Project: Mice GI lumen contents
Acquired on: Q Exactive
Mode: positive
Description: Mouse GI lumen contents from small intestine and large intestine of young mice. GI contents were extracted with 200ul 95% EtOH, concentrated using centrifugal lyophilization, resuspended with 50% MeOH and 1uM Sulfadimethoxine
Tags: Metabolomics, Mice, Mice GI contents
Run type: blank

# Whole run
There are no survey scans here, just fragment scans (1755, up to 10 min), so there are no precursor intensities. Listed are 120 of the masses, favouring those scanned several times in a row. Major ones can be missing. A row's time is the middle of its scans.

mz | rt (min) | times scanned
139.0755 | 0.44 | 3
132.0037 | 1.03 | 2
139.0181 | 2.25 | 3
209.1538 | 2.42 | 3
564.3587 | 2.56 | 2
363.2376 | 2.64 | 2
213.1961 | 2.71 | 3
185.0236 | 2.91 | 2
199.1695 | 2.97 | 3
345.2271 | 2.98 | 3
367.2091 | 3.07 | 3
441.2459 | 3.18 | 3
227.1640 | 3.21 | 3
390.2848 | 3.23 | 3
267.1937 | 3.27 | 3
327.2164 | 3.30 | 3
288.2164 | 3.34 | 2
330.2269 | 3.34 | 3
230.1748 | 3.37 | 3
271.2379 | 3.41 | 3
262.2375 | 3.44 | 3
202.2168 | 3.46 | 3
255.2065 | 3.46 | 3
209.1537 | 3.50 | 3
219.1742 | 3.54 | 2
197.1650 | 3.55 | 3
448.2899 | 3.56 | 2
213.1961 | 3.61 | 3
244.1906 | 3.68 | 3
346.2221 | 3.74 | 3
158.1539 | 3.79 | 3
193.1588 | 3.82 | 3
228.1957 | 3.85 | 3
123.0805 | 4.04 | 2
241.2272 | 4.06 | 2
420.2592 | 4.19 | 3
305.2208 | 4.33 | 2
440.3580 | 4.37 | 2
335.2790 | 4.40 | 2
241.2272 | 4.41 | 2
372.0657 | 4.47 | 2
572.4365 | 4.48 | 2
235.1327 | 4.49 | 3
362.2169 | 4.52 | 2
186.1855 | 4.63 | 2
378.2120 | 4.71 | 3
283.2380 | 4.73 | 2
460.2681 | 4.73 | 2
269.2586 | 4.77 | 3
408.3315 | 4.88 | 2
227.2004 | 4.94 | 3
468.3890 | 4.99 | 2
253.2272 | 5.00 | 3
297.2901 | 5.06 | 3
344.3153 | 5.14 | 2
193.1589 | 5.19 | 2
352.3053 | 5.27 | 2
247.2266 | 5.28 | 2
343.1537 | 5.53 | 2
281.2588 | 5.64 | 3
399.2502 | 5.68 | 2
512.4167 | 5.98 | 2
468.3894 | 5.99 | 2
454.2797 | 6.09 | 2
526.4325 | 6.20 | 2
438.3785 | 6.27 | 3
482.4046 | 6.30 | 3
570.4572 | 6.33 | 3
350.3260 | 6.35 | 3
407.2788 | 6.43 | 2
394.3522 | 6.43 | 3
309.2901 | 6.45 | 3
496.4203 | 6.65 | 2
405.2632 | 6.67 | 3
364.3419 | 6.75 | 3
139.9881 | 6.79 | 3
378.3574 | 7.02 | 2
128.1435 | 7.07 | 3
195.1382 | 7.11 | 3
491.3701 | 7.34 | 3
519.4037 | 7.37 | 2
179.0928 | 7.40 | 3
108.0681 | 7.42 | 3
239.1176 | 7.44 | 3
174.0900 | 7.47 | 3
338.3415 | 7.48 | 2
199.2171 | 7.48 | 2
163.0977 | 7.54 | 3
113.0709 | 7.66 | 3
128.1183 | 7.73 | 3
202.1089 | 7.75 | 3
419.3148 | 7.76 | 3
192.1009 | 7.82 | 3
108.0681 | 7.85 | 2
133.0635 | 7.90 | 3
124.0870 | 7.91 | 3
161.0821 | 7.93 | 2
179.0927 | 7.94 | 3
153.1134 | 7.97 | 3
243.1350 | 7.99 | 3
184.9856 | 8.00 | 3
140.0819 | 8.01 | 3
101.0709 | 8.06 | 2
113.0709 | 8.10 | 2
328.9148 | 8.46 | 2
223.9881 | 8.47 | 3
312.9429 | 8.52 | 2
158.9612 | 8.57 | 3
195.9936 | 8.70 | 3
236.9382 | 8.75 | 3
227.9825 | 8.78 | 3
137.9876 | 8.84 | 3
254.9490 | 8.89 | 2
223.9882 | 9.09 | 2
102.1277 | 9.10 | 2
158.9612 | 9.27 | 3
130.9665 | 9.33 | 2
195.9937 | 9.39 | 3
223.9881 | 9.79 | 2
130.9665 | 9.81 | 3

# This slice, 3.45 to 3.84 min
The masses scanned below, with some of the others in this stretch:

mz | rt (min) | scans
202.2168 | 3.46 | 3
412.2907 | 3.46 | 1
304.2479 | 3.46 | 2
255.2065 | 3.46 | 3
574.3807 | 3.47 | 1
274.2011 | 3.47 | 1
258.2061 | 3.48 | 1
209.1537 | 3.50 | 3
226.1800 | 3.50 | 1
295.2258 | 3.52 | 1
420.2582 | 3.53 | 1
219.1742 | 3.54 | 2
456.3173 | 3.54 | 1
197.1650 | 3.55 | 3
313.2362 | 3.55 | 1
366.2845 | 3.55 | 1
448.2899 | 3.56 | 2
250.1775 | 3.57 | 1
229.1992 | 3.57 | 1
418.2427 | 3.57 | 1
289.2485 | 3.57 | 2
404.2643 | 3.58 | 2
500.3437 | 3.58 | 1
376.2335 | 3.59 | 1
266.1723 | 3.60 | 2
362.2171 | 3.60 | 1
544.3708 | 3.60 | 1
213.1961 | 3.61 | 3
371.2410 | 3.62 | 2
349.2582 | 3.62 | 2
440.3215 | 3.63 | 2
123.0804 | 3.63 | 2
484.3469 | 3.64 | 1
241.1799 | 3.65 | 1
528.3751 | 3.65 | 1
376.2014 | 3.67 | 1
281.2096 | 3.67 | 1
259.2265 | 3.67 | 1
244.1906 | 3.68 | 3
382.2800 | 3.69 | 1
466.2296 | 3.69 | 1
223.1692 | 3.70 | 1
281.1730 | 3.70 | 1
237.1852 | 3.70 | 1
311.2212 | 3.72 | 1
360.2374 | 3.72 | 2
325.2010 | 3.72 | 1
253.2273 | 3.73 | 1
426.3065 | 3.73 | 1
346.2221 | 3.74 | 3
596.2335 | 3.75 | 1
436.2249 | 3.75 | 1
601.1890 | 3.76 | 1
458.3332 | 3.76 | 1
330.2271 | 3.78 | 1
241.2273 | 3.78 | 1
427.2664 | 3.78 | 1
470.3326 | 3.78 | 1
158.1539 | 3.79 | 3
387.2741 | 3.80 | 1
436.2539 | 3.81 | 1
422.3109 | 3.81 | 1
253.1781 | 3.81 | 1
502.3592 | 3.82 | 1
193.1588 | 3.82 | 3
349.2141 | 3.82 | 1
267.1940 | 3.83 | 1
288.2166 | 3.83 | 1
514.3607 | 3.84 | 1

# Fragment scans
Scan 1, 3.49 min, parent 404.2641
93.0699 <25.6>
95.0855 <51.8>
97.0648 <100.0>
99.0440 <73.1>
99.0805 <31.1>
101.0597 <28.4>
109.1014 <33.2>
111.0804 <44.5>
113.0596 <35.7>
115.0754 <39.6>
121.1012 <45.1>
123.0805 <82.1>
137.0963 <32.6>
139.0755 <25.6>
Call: Likely formula C20H34O7 ([M+NH4]+, ion C20H38NO7+). (p = 0.95).
Assigned peaks:
139.0755 C8H11O2+
137.0963 C9H13O+
123.0805 C8H11O+
115.0754 C6H11O2+
113.0596 C6H9O2+
111.0804 C7H11O+
109.1014 C8H13+
101.0597 C5H9O2+
99.0805 C6H11O+
99.0440 C5H7O2+
97.0648 C6H9O+
95.0855 C7H11+
93.0699 C7H9+

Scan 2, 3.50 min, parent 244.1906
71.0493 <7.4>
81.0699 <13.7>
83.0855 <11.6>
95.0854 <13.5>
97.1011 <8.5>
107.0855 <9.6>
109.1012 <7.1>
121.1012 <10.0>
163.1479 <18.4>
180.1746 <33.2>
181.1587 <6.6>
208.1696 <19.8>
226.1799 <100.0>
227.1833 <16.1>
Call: Likely formula C13H25NO3 ([M+H]+, ion C13H26NO3+). (p = 0.97).
Possible structures for C13H25NO3 [M+H]+ (probability):
13-amino-13-oxotridecanoic acid, NC(=O)CCCCCCCCCCCC(=O)O (in silico) 21%
something else 79%
Assigned peaks:
226.1799 C13H24NO2+
208.1696 C13H22NO+
181.1587 C12H21O+
180.1746 C12H22N+
163.1479 C12H19+
109.1012 C8H13+
107.0855 C8H11+
97.1011 C7H13+
95.0854 C7H11+
83.0855 C6H11+
81.0699 C6H9+
71.0493 C4H7O+

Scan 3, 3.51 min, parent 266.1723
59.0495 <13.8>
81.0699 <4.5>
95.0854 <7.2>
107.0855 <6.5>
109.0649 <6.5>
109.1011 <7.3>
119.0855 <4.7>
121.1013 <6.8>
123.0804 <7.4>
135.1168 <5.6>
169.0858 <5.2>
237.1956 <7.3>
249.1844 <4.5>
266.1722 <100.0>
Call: Elutes with scan 2, and the two masses fit one molecule, C13H25NO3, as [M+H]+ there and [M+Na]+ here. So this ion is probably C13H25NNaO3+.
Assigned peaks:
266.1722 C13H25NNaO3+ (precursor)
169.0858 C9H13O3+
135.1168 C10H15+
123.0804 C8H11O+
119.0855 C9H11+
109.1011 C8H13+
109.0649 C7H9O+
107.0855 C8H11+
95.0854 C7H11+
81.0699 C6H9+
59.0495 C3H7O+

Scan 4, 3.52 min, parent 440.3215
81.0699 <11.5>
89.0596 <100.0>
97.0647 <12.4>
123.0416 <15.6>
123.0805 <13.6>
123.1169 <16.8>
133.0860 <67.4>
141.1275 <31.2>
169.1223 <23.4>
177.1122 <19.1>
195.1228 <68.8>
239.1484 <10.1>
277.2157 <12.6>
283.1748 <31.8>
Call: Likely formula C21H42O8 ([M+NH4]+, ion C21H46NO8+). (p = 0.77).
Assigned peaks:
283.1748 C12H27O7+
277.2157 C18H29O2+
239.1484 C10H23O6+
195.1228 C8H19O5+
177.1122 C8H17O4+
169.1223 C10H17O2+
141.1275 C9H17O+
133.0860 C6H13O3+
123.0805 C8H11O+
97.0647 C6H9O+
89.0596 C4H9O2+
81.0699 C6H9+

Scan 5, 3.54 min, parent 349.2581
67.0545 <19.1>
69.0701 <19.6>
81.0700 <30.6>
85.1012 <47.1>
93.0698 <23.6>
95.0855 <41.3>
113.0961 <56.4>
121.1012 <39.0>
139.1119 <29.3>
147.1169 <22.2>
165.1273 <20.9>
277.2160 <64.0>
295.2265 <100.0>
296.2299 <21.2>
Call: Likely formula C18H36O6 ([M+H]+, ion C18H37O6+). (p = 0.98).
Possible structures for C18H36O6 [M+H]+ (probability):
9,10,12,13-Tetrahydroxyoctadecanoic acid, CCCCCC(O)C(O)CC(O)C(O)CCCCCCCC(=O)O 34%
Tetrasclerol E, CCCC(O)C(O)CCC(O)C(O)CCCCCCCCC(=O)O 6%
something else 60%
Assigned peaks:
295.2265 C18H31O3+
277.2160 C18H29O2+
165.1273 C11H17O+
147.1169 C11H15+
139.1119 C9H15O+
113.0961 C7H13O+
95.0855 C7H11+
93.0698 C7H9+
85.1012 C6H13+
81.0700 C6H9+
69.0701 C5H9+
67.0545 C5H7+

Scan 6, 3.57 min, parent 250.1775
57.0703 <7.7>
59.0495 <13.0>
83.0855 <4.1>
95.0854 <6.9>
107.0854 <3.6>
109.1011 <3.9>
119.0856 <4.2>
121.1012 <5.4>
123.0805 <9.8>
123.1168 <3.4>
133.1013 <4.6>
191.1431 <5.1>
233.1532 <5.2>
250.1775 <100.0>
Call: Fragments with one fitting formula: 109.1011 C8H13+, 95.0854 C7H11+, 83.0855 C6H11+, 59.0495 C3H7O+, 57.0703 C4H9+. Ranked ion formulas (unconfirmed): C13H25NNaO2+ 0.08. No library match.

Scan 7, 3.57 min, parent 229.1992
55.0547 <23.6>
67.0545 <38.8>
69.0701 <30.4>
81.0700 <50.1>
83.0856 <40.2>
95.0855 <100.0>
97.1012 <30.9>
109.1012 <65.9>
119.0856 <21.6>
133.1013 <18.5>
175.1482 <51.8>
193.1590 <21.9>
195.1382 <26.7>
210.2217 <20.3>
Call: Fragments with one fitting formula: 97.1012 C7H13+, 83.0856 C6H11+, 69.0701 C5H9+, 55.0547 C4H7+. No confident formula. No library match.

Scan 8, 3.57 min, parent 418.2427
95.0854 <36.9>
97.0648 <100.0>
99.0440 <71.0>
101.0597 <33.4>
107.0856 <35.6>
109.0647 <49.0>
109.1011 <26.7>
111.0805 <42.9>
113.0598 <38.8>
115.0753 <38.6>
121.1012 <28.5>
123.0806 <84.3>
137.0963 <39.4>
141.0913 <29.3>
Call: Ion formula probably C20H36NO8+. (p = 0.80).
Assigned peaks:
141.0913 C8H13O2+
137.0963 C9H13O+
123.0806 C8H11O+
115.0753 C6H11O2+
113.0598 C6H9O2+
111.0805 C7H11O+
109.1011 C8H13+
109.0647 C7H9O+
107.0856 C8H11+
101.0597 C5H9O2+
99.0440 C5H7O2+
97.0648 C6H9O+
95.0854 C7H11+

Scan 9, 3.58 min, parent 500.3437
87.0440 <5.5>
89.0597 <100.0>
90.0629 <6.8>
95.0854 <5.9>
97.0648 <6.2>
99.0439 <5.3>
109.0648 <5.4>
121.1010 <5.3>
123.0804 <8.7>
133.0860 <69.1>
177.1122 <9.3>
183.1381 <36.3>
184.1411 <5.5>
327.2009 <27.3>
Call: Likely formula C23H46O10 ([M+NH4]+, ion C23H50NO10+). (p = 0.92).
Assigned peaks:
327.2009 C14H31O8+
183.1381 C11H19O2+
177.1122 C8H17O4+
133.0860 C6H13O3+
123.0804 C8H11O+
109.0648 C7H9O+
99.0439 C5H7O2+
97.0648 C6H9O+
95.0854 C7H11+
89.0597 C4H9O2+
87.0440 C4H7O2+

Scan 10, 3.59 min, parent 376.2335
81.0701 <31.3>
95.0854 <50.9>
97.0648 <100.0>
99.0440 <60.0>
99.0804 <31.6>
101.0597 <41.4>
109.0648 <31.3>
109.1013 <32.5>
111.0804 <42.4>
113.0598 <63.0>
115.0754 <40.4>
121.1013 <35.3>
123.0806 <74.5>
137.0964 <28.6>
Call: Likely formula C18H30O7 ([M+NH4]+, ion C18H34NO7+). (p = 0.96).
Assigned peaks:
137.0964 C9H13O+
123.0806 C8H11O+
115.0754 C6H11O2+
113.0598 C6H9O2+
111.0804 C7H11O+
109.1013 C8H13+
109.0648 C7H9O+
101.0597 C5H9O2+
99.0804 C6H11O+
99.0440 C5H7O2+
97.0648 C6H9O+
95.0854 C7H11+
81.0701 C6H9+

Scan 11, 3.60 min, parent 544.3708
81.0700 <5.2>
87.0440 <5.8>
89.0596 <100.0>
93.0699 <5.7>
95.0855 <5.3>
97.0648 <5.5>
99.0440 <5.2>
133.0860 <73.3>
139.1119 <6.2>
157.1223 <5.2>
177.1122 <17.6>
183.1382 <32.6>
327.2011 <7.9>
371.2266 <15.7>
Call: Likely formula C25H50O11 ([M+NH4]+, ion C25H54NO11+). (p = 0.94).
Assigned peaks:
371.2266 C16H35O9+
327.2011 C14H31O8+
183.1382 C11H19O2+
177.1122 C8H17O4+
157.1223 C9H17O2+
139.1119 C9H15O+
133.0860 C6H13O3+
99.0440 C5H7O2+
97.0648 C6H9O+
95.0855 C7H11+
93.0699 C7H9+
89.0596 C4H9O2+
87.0440 C4H7O2+
81.0700 C6H9+

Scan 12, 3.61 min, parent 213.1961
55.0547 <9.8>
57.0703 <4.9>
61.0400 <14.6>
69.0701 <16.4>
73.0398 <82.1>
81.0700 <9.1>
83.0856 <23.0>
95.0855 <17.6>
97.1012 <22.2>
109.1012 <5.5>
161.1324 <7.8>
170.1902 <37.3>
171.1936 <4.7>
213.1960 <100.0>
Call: Ion formula probably C12H25N2O+. (p = 0.78).
Assigned peaks:
213.1960 C12H25N2O+ (precursor)
170.1902 C11H24N+
109.1012 C8H13+
97.1012 C7H13+
95.0855 C7H11+
83.0856 C6H11+
81.0700 C6H9+
73.0398 C2H5N2O+
69.0701 C5H9+
57.0703 C4H9+
55.0547 C4H7+

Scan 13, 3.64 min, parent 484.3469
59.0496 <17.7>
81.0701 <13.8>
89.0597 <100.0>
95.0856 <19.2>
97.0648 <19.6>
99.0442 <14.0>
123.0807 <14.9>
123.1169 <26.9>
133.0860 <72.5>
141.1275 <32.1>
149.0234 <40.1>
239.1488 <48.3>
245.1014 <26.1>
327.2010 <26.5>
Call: Ranked ion formulas (unconfirmed): C23H50NO9+ 0.55. Top candidate: [M+NH4]+ of C23H46O9. Assuming C23H50NO9+: fragments: 327.2010 C14H31O8+, 245.1014 C11H17O6+, 239.1488 C10H23O6+, 149.0234 C8H5O3+, 141.1275 C9H17O+, 133.0860 C6H13O3+, 123.0807 C8H11O+, 99.0442 C5H7O2+, 97.0648 C6H9O+, 95.0856 C7H11+, 89.0597 C4H9O2+, 81.0701 C6H9+, 59.0496 C3H7O+. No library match.

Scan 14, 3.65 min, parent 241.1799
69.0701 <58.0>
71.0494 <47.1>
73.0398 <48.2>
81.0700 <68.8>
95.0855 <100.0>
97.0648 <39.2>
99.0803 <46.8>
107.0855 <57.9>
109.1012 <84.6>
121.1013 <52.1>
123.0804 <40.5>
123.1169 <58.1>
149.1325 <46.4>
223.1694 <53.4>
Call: Precursor loses H2O to 223.1694. Fragments with one fitting formula: 149.1325 C11H17+, 123.0804 C8H11O+, 109.1012 C8H13+, 107.0855 C8H11+, 99.0803 C6H11O+, 97.0648 C6H9O+, 95.0855 C7H11+, 81.0700 C6H9+, 71.0494 C4H7O+, 69.0701 C5H9+. No confident formula. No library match.

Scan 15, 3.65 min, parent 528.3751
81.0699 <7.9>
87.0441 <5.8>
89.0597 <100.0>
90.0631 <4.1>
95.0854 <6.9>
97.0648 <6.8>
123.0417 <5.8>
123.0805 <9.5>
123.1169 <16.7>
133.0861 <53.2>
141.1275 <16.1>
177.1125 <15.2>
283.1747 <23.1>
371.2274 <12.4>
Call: Fragments with one fitting formula: 141.1275 C9H17O+, 133.0861 C6H13O3+, 123.0805 C8H11O+, 97.0648 C6H9O+, 95.0854 C7H11+, 89.0597 C4H9O2+, 87.0441 C4H7O2+, 81.0699 C6H9+. Often a marker: 133.0861 (polyethylene glycol unit), 89.0597 (polyethylene glycol unit); isomers are possible. Ranked ion formulas (unconfirmed): C25H54NO10+ 0.12. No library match.

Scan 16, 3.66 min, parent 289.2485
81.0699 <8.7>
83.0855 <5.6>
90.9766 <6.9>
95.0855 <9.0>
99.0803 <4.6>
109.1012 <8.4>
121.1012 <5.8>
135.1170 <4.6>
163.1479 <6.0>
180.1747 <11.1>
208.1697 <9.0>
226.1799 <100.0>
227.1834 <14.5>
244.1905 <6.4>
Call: [M+NH4]+ of C15H29NO3; a weak lead is Gly-C13:0, CCCCCCCCCCCCC(=O)NCC(=O)O or something close to it. (p = 0.55).
Assigned peaks:
244.1905 C13H26NO3+
226.1799 C13H24NO2+
208.1697 C13H22NO+
180.1747 C12H22N+
163.1479 C12H19+
135.1170 C10H15+
109.1012 C8H13+
99.0803 C6H11O+
95.0855 C7H11+
83.0855 C6H11+
81.0699 C6H9+

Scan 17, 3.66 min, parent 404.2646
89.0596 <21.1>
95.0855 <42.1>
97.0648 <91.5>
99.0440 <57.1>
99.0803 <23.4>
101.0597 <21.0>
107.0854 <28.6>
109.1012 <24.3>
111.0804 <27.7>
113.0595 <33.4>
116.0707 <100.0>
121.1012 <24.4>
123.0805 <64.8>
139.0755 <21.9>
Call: Composition C20H38NO7+; not identified further. (p = 0.97).
Assigned peaks:
139.0755 C8H11O2+
123.0805 C8H11O+
113.0595 C6H9O2+
111.0804 C7H11O+
109.1012 C8H13+
107.0854 C8H11+
101.0597 C5H9O2+
99.0803 C6H11O+
99.0440 C5H7O2+
97.0648 C6H9O+
95.0855 C7H11+
89.0596 C4H9O2+

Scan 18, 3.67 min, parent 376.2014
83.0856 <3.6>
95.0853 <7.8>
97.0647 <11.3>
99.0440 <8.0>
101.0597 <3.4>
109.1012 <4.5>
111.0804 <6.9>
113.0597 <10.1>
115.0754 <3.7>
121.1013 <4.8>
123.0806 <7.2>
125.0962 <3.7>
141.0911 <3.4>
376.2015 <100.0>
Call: Ranked ion formulas (unconfirmed): C23H26N3O2+ 0.78. Top candidate: [M+H]+ of C23H25N3O2. Assuming C23H26N3O2+: fragment formulas: 141.0911 C8H13O2+, 125.0962 C8H13O+, 123.0806 C8H11O+, 115.0754 C6H11O2+, 113.0597 C6H9O2+, 111.0804 C7H11O+, 109.1012 C8H13+, 101.0597 C5H9O2+, 99.0440 C5H7O2+, 97.0647 C6H9O+, 95.0853 C7H11+, 83.0856 C6H11+. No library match.

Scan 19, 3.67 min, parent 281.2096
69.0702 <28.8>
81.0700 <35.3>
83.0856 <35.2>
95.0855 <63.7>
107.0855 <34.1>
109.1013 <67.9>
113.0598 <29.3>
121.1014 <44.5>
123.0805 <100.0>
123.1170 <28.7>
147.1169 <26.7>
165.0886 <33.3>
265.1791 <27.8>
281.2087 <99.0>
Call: Likely formula C15H30O3 ([M+Na]+, ion C15H30NaO3+). Another ion of the same compound would help confirm this. (p = 0.70).
Assigned peaks:
281.2087 C15H30NaO3+ (precursor)
165.0886 C8H14NaO2+
147.1169 C11H15+
123.0805 C8H11O+
113.0598 C6H9O2+
109.1013 C8H13+
107.0855 C8H11+
95.0855 C7H11+
83.0856 C6H11+
81.0700 C6H9+
69.0702 C5H9+

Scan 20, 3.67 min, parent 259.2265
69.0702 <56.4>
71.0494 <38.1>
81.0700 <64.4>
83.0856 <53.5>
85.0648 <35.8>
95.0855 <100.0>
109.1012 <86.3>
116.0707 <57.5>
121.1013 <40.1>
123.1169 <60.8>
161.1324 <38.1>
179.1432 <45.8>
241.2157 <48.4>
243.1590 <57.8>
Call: Likely formula C15H30O3 ([M+H]+, ion C15H31O3+). (p = 0.82).
Assigned peaks:
241.2157 C15H29O2+
179.1432 C12H19O+
161.1324 C12H17+
109.1012 C8H13+
95.0855 C7H11+
85.0648 C5H9O+
83.0856 C6H11+
81.0700 C6H9+
71.0494 C4H7O+
69.0702 C5H9+

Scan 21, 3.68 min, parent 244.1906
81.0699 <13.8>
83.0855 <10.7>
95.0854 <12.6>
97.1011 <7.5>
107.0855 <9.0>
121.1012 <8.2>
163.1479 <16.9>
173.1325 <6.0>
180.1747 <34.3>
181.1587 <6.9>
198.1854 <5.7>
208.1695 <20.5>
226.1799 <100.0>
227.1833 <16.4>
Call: Likely formula C13H25NO3 ([M+H]+, ion C13H26NO3+). (p = 0.98). Class: Fatty Acyls.
Possible structures for C13H25NO3 [M+H]+ (probability):
13-amino-13-oxotridecanoic acid, NC(=O)CCCCCCCCCCCC(=O)O (in silico) 21%
something else 79%
Assigned peaks:
226.1799 C13H24NO2+
208.1695 C13H22NO+
198.1854 C12H24NO+
181.1587 C12H21O+
180.1747 C12H22N+
173.1325 C13H17+
163.1479 C12H19+
107.0855 C8H11+
97.1011 C7H13+
95.0854 C7H11+
83.0855 C6H11+
81.0699 C6H9+

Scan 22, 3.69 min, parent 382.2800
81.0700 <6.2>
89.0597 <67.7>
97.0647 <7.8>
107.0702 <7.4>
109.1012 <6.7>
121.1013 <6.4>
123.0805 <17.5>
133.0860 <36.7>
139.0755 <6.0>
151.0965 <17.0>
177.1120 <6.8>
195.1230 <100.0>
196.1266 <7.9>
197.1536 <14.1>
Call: Likely formula C18H36O7 ([M+NH4]+, ion C18H40NO7+). (p = 0.84).
Assigned peaks:
197.1536 C12H21O2+
195.1230 C8H19O5+
177.1120 C8H17O4+
151.0965 C6H15O4+
139.0755 C8H11O2+
133.0860 C6H13O3+
123.0805 C8H11O+
109.1012 C8H13+
107.0702 C4H11O3+
97.0647 C6H9O+
89.0597 C4H9O2+
81.0700 C6H9+

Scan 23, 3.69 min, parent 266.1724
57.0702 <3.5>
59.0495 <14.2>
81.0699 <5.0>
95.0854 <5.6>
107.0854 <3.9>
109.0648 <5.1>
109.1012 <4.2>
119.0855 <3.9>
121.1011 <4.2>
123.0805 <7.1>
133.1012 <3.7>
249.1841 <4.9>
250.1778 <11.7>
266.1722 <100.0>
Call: Comes out with scan 2, and together they fit one molecule, C13H25NO3, as [M+H]+ there and [M+Na]+ here. That would make the ion C13H25NNaO3+.
Assigned peaks:
266.1722 C13H25NNaO3+ (precursor)
133.1012 C10H13+
123.0805 C8H11O+
119.0855 C9H11+
109.1012 C8H13+
109.0648 C7H9O+
107.0854 C8H11+
95.0854 C7H11+
81.0699 C6H9+
59.0495 C3H7O+
57.0702 C4H9+

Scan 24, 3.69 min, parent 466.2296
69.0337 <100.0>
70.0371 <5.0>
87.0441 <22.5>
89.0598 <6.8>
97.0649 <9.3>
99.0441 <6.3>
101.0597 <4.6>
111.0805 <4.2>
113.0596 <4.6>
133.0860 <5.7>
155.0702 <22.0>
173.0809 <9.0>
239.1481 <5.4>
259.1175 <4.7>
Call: [M+NH4]+ of C20H32O11; best candidate, uncertain: CC(O)CC(=O)OC(C)CC(=O)OC(C)CC(=O)OC(C)CC(=O)OC(C)CC(=O)O. (p = 0.63).
Possible structures for C20H32O11 [M+NH4]+ (probability):
CC(O)CC(=O)OC(C)CC(=O)OC(C)CC(=O)OC(C)CC(=O)OC(C)CC(=O)O 63%
something else 37%
Assigned peaks:
259.1175 C12H19O6+
239.1481 C10H23O6+
173.0809 C8H13O4+
155.0702 C8H11O3+
133.0860 C6H13O3+
113.0596 C6H9O2+
111.0805 C7H11O+
101.0597 C5H9O2+
99.0441 C5H7O2+
97.0649 C6H9O+
89.0598 C4H9O2+
87.0441 C4H7O2+
69.0337 C4H5O+

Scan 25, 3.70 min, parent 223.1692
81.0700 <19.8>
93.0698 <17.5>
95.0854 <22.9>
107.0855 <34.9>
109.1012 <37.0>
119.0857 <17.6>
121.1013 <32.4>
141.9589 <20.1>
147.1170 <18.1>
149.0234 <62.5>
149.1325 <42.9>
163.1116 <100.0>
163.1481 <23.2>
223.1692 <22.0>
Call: Composition C14H23O2+; not identified further. (p = 0.99).
Assigned peaks:
223.1692 C14H23O2+ (precursor)
163.1481 C12H19+
163.1116 C11H15O+
149.1325 C11H17+
147.1170 C11H15+
119.0857 C9H11+
109.1012 C8H13+
107.0855 C8H11+
95.0854 C7H11+
93.0698 C7H9+
81.0700 C6H9+

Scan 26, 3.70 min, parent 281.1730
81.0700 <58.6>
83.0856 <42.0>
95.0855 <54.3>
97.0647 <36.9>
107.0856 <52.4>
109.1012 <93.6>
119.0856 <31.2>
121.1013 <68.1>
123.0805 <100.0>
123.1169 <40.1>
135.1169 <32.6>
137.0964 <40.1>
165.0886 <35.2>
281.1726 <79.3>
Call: Fragments with one fitting formula: 135.1169 C10H15+, 123.0805 C8H11O+, 119.0856 C9H11+, 109.1012 C8H13+, 107.0856 C8H11+, 97.0647 C6H9O+, 95.0855 C7H11+, 83.0856 C6H11+, 81.0700 C6H9+. No confident formula. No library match.

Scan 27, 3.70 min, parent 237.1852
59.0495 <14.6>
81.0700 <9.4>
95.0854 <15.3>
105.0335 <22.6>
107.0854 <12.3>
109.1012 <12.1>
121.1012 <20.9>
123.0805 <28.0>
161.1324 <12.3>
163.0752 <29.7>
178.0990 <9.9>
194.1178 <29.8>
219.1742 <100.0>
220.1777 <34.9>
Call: Composition C15H25O2+; not identified further. (p = 1.00).
Assigned peaks:
219.1742 C15H23O+
161.1324 C12H17+
123.0805 C8H11O+
109.1012 C8H13+
107.0854 C8H11+
105.0335 C7H5O+
95.0854 C7H11+
81.0700 C6H9+
59.0495 C3H7O+

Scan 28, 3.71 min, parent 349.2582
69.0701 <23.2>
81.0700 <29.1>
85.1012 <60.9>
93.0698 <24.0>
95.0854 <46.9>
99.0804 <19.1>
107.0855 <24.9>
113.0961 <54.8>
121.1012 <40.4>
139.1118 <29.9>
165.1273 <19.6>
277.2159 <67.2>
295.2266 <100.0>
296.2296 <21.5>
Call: Likely formula C18H36O6 ([M+H]+, ion C18H37O6+). (p = 0.98).
Possible structures for C18H36O6 [M+H]+ (probability):
9,10,12,13-Tetrahydroxyoctadecanoic acid, CCCCCC(O)C(O)CC(O)C(O)CCCCCCCC(=O)O 34%
Tetrasclerol E, CCCC(O)C(O)CCC(O)C(O)CCCCCCCCC(=O)O 6%
something else 60%
Assigned peaks:
295.2266 C18H31O3+
277.2159 C18H29O2+
165.1273 C11H17O+
139.1118 C9H15O+
113.0961 C7H13O+
107.0855 C8H11+
99.0804 C6H11O+
95.0854 C7H11+
93.0698 C7H9+
85.1012 C6H13+
81.0700 C6H9+
69.0701 C5H9+

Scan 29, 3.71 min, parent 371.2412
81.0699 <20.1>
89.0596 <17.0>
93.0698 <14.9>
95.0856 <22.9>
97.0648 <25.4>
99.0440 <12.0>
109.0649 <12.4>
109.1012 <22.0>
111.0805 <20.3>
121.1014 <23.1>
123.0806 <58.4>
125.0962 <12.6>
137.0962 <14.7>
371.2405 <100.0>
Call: Elutes with scan 5, and the two masses fit one molecule, C18H36O6, as [M+H]+ there and [M+Na]+ here. The ion is then C18H36NaO6+.
Assigned peaks:
371.2405 C18H36NaO6+ (precursor)
137.0962 C9H13O+
125.0962 C8H13O+
123.0806 C8H11O+
111.0805 C7H11O+
109.1012 C8H13+
109.0649 C7H9O+
99.0440 C5H7O2+
97.0648 C6H9O+
95.0856 C7H11+
93.0698 C7H9+
89.0596 C4H9O2+
81.0699 C6H9+

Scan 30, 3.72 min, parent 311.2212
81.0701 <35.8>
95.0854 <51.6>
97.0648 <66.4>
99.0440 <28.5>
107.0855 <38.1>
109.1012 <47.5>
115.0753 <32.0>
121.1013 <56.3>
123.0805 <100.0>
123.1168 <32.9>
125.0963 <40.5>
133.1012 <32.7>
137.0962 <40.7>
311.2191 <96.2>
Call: C18H30O4, [M+H]+: Sterebin A or an isomer (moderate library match). C12C(O)C(O)C(C)(O)C(C=CC(C)=O)C1(C)CCCC2(C)C.
Assigned peaks:
311.2191 C18H31O4+ (precursor)
137.0962 C9H13O+
133.1012 C10H13+
125.0963 C8H13O+
123.0805 C8H11O+
109.1012 C8H13+
107.0855 C8H11+
99.0440 C5H7O2+
97.0648 C6H9O+
95.0854 C7H11+
81.0701 C6H9+

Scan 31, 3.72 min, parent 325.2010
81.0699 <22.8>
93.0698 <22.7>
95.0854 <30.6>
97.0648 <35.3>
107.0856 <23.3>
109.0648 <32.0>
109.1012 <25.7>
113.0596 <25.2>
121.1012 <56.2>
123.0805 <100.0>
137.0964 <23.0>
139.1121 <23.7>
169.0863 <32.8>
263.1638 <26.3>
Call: Composition C18H29O5+; not identified further. (p = 0.99).
Assigned peaks:
263.1638 C16H23O3+
169.0863 C9H13O3+
139.1121 C9H15O+
137.0964 C9H13O+
123.0805 C8H11O+
113.0596 C6H9O2+
109.1012 C8H13+
109.0648 C7H9O+
107.0856 C8H11+
97.0648 C6H9O+
95.0854 C7H11+
93.0698 C7H9+
81.0699 C6H9+

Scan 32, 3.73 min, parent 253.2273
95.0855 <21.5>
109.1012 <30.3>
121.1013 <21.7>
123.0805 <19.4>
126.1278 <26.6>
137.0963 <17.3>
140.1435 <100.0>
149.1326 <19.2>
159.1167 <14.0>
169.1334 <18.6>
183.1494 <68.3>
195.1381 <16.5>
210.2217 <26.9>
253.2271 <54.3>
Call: Ion formula probably C15H29N2O+. The call may need more than this one scan. (p = 0.69).
Assigned peaks:
253.2271 C15H29N2O+ (precursor)
210.2217 C14H28N+
183.1494 C10H19N2O+
169.1334 C9H17N2O+
149.1326 C11H17+
140.1435 C9H18N+
137.0963 C9H13O+
126.1278 C8H16N+
123.0805 C8H11O+
109.1012 C8H13+
95.0855 C7H11+

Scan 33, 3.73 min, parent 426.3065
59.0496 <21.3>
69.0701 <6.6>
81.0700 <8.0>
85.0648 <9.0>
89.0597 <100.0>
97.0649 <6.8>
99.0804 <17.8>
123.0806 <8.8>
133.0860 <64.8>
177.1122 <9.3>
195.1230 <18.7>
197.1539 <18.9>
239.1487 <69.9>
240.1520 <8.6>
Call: Fragments with one fitting formula: 133.0860 C6H13O3+, 123.0806 C8H11O+, 99.0804 C6H11O+, 97.0649 C6H9O+, 89.0597 C4H9O2+, 85.0648 C5H9O+, 81.0700 C6H9+, 69.0701 C5H9+, 59.0496 C3H7O+. Often a marker: 133.0860 (polyethylene glycol unit), 89.0597 (polyethylene glycol unit); isomers are possible. Ranked ion formulas (unconfirmed): C20H44NO8+ 0.33. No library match.

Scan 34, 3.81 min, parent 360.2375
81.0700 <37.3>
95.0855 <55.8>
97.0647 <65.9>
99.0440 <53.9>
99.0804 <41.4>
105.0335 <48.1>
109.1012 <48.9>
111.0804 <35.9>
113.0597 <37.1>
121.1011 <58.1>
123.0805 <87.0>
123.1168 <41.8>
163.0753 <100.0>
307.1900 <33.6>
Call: Composition C18H34NO6+; not identified further. (p = 0.97).
Assigned peaks:
307.1900 C18H27O4+
163.0753 C10H11O2+
123.0805 C8H11O+
113.0597 C6H9O2+
111.0804 C7H11O+
109.1012 C8H13+
105.0335 C7H5O+
99.0804 C6H11O+
99.0440 C5H7O2+
97.0647 C6H9O+
95.0855 C7H11+
81.0700 C6H9+

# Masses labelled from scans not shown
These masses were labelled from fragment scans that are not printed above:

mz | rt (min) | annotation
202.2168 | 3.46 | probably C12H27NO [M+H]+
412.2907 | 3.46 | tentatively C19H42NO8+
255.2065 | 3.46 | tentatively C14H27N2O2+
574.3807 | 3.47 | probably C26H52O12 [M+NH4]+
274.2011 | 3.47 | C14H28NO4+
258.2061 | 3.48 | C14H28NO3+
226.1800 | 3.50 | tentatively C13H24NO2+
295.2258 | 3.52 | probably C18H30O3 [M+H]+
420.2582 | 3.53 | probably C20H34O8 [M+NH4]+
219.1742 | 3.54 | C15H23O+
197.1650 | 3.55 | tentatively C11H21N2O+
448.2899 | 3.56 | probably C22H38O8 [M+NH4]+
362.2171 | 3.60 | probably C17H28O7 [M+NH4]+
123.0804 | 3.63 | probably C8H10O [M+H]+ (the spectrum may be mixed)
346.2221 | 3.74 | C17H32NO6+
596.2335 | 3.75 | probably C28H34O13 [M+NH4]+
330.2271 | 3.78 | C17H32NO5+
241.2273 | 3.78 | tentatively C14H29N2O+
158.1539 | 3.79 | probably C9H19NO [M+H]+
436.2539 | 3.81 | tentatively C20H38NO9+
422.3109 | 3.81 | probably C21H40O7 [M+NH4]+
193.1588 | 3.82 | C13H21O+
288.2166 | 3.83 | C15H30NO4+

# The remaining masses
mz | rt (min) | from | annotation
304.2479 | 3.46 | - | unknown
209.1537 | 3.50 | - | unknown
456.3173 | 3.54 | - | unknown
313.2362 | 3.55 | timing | probably [M+H-2H2O]+ of the molecule that gives 349.2582 (C18H36O6)
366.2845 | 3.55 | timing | probably [M+NH4]+ of the molecule that gives 349.2582 (C18H36O6)
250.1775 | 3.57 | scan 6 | unknown
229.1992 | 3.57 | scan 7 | unknown
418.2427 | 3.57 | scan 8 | tentatively C20H36NO8+
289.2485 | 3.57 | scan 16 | tentatively Gly-C13:0 or an isomer, C15H29NO3 [M+NH4]+
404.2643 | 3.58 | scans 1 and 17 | probably C20H34O7 [M+NH4]+
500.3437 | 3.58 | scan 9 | probably C23H46O10 [M+NH4]+
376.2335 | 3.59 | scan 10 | probably C18H30O7 [M+NH4]+
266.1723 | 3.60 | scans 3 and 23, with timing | probably [M+Na]+ of the molecule that gives 244.1906 (C13H25NO3)
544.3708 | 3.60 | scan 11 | probably C25H50O11 [M+NH4]+
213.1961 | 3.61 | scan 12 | tentatively C12H25N2O+
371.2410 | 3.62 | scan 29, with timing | probably [M+Na]+ of the molecule that gives 349.2582 (C18H36O6)
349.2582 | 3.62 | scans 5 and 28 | probably C18H36O6 [M+H]+
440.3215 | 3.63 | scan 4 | probably C21H42O8 [M+NH4]+
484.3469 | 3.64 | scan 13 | unknown
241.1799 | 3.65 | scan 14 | unknown
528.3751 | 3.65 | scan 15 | unknown
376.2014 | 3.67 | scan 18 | unknown
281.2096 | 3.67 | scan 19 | probably C15H30O3 [M+Na]+
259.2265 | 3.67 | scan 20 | probably C15H30O3 [M+H]+
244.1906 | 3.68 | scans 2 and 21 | probably C13H25NO3 [M+H]+
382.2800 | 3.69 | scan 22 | probably C18H36O7 [M+NH4]+
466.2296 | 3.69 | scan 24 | tentatively CC(O)CC(=O)OC(C)CC(=O)OC(C)CC(=O)OC(C)CC(=O)OC(C)CC(=O)O, C20H32O11 [M+NH4]+
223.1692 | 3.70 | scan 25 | C14H23O2+
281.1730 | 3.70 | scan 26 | unknown
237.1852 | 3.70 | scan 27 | C15H25O2+
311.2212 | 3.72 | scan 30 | tentatively Sterebin A or an isomer, C18H30O4 [M+H]+
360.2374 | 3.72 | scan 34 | C18H34NO6+
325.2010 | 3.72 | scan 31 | C18H29O5+
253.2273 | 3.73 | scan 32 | tentatively C15H29N2O+
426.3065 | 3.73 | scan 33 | unknown
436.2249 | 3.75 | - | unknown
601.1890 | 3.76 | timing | probably [M+Na]+ of the molecule that gives 596.2335 (C28H34O13)
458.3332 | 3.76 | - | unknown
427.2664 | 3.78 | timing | probably [M+Na]+ of the molecule that gives 422.3109 (C21H40O7)
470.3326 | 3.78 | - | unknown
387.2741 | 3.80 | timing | probably [M+H-H2O]+ of the molecule that gives 422.3109 (C21H40O7)
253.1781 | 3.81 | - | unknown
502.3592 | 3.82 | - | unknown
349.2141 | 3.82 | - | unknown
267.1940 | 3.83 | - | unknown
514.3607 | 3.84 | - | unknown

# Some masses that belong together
- At 3.62 min, 4 masses probably come from one molecule, C18H36O6: 349.2582 [M+H]+, 371.2410 [M+Na]+, 366.2845 [M+NH4]+ and 313.2362 [M+H-2H2O]+.
- At 3.68 min, 2 masses probably come from one molecule, C13H25NO3: 244.1906 [M+H]+ and 266.1723 [M+Na]+.
- At 3.75 min, 2 masses probably come from one molecule, C28H34O13: 596.2335 [M+NH4]+ and 601.1890 [M+Na]+.
- At 3.81 min, 3 masses probably come from one molecule, C21H40O7: 422.3109 [M+NH4]+, 427.2664 [M+Na]+ and 387.2741 [M+H-H2O]+.